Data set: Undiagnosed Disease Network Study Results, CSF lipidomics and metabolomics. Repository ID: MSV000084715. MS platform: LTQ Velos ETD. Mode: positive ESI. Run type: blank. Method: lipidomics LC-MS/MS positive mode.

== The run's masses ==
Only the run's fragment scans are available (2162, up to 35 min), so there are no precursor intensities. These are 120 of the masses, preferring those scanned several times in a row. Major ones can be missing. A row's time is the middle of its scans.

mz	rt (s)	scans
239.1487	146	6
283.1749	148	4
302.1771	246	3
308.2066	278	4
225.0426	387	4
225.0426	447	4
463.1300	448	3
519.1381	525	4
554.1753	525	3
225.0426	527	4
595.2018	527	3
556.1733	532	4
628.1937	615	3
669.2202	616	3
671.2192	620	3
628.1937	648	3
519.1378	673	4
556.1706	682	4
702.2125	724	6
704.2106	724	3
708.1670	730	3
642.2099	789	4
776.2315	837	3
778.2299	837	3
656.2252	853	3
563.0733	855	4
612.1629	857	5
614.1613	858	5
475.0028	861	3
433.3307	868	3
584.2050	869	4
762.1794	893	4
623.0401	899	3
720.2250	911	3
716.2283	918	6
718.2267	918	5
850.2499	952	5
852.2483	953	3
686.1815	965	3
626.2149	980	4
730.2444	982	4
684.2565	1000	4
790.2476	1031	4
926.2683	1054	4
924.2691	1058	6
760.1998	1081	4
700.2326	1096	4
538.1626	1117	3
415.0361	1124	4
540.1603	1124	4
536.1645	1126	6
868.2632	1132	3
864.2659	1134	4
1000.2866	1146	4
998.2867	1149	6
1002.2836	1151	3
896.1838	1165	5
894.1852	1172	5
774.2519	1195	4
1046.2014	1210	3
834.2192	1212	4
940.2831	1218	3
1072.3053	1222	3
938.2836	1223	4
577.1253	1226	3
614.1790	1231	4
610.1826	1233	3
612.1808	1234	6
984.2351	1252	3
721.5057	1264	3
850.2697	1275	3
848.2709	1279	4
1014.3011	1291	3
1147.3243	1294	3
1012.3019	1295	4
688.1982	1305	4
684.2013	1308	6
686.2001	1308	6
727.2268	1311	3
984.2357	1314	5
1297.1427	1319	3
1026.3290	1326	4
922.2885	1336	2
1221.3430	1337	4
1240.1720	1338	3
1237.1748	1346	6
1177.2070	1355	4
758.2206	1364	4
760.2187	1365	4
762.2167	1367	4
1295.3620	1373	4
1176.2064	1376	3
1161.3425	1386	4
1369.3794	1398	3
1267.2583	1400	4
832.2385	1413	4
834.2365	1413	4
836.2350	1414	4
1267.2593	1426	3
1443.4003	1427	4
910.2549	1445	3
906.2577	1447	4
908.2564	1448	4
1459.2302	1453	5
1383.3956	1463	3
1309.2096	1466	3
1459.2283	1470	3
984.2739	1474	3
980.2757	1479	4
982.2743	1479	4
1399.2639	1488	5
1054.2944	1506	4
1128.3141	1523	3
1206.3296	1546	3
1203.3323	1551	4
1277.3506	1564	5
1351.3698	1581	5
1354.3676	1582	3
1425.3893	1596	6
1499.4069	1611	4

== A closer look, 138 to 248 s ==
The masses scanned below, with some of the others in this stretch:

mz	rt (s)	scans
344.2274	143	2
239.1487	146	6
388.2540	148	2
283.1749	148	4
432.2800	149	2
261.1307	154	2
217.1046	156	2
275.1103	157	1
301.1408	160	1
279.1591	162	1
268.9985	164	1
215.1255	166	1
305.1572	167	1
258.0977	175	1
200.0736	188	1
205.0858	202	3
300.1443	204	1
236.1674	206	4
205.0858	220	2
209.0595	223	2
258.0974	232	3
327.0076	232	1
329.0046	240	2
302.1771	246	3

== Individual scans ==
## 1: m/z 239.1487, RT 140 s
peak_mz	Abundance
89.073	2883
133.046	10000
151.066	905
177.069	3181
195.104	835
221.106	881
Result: The ion is C10H23O6+. This scan alone may not settle the call. Much of the strong signal is not assigned to this ion.

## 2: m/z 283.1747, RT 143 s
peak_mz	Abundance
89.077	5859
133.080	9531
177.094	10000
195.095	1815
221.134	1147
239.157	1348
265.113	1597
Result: The ion is C12H27O7+. This scan alone may not settle the call. Much of the strong signal is not assigned to this ion.

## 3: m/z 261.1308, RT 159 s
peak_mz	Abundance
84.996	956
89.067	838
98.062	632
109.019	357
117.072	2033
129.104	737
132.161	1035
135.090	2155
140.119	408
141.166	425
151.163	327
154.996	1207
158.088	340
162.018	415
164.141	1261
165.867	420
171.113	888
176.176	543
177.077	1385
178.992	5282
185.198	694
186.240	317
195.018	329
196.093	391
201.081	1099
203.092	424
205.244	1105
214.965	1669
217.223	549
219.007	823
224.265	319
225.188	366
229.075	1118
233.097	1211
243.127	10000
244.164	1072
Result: The ion is C10H22NaO6+. This ion alone may not settle the call.

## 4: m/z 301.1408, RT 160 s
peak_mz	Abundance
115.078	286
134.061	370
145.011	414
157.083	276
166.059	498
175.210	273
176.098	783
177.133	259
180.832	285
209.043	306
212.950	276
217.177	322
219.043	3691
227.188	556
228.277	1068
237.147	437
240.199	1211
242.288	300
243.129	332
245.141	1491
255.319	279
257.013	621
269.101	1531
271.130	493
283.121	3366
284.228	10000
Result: Ion formula probably C16H22NaO4+. This scan alone may not settle the call.

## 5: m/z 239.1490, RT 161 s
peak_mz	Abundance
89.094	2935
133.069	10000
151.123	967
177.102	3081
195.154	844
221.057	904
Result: The ion is C10H23O6+. This scan alone may not settle the call. Much of the strong signal is not assigned to this ion.

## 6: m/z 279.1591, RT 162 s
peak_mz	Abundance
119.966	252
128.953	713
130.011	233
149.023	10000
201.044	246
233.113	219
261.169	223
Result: Ion C16H23O4+, likely [M+H]+ of C16H22O4; structure open. This scan alone may not settle the call. Confidence 0.83.

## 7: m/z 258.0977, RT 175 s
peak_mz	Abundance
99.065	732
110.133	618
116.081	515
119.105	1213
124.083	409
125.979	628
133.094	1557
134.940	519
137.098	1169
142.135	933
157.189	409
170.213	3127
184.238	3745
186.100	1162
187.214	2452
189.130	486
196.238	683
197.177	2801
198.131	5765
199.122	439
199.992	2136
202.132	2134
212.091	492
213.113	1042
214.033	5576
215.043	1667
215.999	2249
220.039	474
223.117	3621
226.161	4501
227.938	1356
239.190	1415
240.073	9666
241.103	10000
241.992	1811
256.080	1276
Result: Low-mass fragments fit 116.081 C4H10N3O+, 99.065 C3H7N4+. No formula scored well. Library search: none.

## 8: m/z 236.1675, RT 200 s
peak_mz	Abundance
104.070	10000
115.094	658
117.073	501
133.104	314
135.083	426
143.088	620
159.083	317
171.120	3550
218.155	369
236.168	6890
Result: Low-mass fragments fit 104.070 C4H10NO2+. Candidate ion formulas, none certain: C11H26NO2S+ 0.78. If right, neutral C11H25NO2S, [M+H]+. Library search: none.

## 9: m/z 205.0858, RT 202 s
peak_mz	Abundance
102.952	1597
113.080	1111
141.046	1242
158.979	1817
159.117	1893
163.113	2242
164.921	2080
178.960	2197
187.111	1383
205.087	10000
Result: The ion is C12H13O3+. This scan alone may not settle the call.

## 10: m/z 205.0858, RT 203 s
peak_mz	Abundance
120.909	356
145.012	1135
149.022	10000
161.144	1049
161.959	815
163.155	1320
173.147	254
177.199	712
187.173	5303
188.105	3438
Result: Mass differences fit C4H8 to 149.022. Ion formula probably C12H13O3+. Much of the strong signal is not assigned to this ion.

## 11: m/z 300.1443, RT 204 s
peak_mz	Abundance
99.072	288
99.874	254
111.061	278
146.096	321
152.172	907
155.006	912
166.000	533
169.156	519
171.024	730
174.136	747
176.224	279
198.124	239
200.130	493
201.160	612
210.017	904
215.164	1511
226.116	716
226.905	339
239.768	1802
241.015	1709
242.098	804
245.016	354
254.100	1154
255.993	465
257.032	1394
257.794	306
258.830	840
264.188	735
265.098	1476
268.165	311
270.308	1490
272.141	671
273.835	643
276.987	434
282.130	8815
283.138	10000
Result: Candidate ion formulas, none certain: C12H23NNaO6+ 0.09. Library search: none.

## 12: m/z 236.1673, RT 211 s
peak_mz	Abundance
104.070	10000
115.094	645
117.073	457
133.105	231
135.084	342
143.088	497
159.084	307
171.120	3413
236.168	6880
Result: Low-mass fragments fit 104.070 C4H10NO2+. Candidate ion formulas, none certain: C11H26NO2S+ 0.76. If right, neutral C11H25NO2S, [M+H]+. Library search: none.

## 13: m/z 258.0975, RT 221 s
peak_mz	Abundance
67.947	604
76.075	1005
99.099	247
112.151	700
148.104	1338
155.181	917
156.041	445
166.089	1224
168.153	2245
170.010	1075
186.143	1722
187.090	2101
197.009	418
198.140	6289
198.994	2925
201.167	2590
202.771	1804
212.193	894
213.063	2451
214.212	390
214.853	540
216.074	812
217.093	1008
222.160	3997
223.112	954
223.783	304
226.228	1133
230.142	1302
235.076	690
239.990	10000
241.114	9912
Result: Low-mass fragments fit 76.075 C3H10NO+. No formula scored well. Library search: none.

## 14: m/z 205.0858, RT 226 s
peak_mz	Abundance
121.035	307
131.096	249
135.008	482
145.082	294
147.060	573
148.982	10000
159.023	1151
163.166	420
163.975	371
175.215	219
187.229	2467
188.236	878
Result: Ion formula probably C12H13O3+. This scan alone may not settle the call. Much of the strong signal is not assigned to this ion.

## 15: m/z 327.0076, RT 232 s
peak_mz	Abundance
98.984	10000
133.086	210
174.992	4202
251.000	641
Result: Ion formula probably C9H19Cl3O4P+. Confidence 0.80.
Structure candidates for C9H18Cl3O4P [M+H]+, most likely first:
- Tris(2-chloropropyl) phosphate, CC(Cl)COP(=O)(OCC(C)Cl)OCC(C)Cl: 39%
- Tris(1-chloro-2-propyl)phosphate, CC(CCl)OP(=O)(OC(C)CCl)OC(C)CCl: 17%
- bis(1-chloropropan-2-yl) 2-chloropropyl phosphate, CC(Cl)COP(=O)(OC(C)CCl)OC(C)CCl: 6%
- 1-chloropropan-2-yl bis(2-chloropropyl) phosphate, CC(Cl)COP(=O)(OCC(C)Cl)OC(C)CCl: 4%
- Tris(3-chloropropyl) phosphate, O=P(OCCCCl)(OCCCCl)OCCCCl: 4%
- something else: 30%

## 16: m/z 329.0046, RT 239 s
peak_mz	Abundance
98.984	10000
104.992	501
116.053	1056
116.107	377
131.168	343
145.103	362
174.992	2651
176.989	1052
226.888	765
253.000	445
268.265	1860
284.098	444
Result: Ion C10H14KN2O4S2+, likely [M+K]+ of C10H14N2O4S2; structure open. Confidence 0.80. Likely class: Benzene and substituted derivatives. This scan alone may not settle the call.

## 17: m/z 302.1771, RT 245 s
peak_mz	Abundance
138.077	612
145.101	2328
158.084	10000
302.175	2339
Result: Ion C16H21FN5+, likely [M+H]+ of C16H20FN5; structure open. Confidence 0.71.
Structure candidates for C16H20FN5 [M+H]+, most likely first:
- Indaziflam, Cc1ccc2c(c1)C(Nc1nc(N)nc(C(C)F)n1)C(C)C2: 31%
- something else: 69%

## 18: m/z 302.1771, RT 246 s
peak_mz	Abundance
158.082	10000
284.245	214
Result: Ion formula probably C16H21FN5+. This scan alone may not settle the call. Much of the strong signal is not assigned to this ion.

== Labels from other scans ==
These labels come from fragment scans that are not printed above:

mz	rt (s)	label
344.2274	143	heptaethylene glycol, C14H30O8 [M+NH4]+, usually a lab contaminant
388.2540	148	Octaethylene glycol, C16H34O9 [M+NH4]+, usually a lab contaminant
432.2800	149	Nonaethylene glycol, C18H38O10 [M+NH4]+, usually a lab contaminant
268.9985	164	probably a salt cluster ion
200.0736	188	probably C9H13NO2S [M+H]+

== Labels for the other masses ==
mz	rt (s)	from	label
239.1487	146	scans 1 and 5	probably C10H23O6+ (the spectrum may be mixed)
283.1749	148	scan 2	probably C12H27O7+ (the spectrum may be mixed)
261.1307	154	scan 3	probably C10H22NaO6+
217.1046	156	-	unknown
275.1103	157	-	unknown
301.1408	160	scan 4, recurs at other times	tentatively C16H22NaO4+ (perhaps background, or a peak's tail)
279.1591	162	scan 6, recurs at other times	probably C16H22O4 [M+H]+ (perhaps background, or a peak's tail)
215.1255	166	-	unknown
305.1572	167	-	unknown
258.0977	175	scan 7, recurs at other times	unknown (perhaps background, or a peak's tail)
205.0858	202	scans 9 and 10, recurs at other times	probably C12H13O3+ (perhaps background, or a peak's tail)
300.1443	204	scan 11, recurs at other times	unknown (perhaps background, or a peak's tail)
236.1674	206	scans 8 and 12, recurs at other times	unknown (perhaps background, or a peak's tail)
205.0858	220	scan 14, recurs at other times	tentatively C12H13O3+ (the spectrum may be mixed) (perhaps background, or a peak's tail)
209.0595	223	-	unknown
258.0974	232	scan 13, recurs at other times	unknown (perhaps background, or a peak's tail)
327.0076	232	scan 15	tentatively C9H19Cl3O4P+
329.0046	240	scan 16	probably C10H14N2O4S2 [M+K]+
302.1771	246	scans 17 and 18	probably C16H20FN5 [M+H]+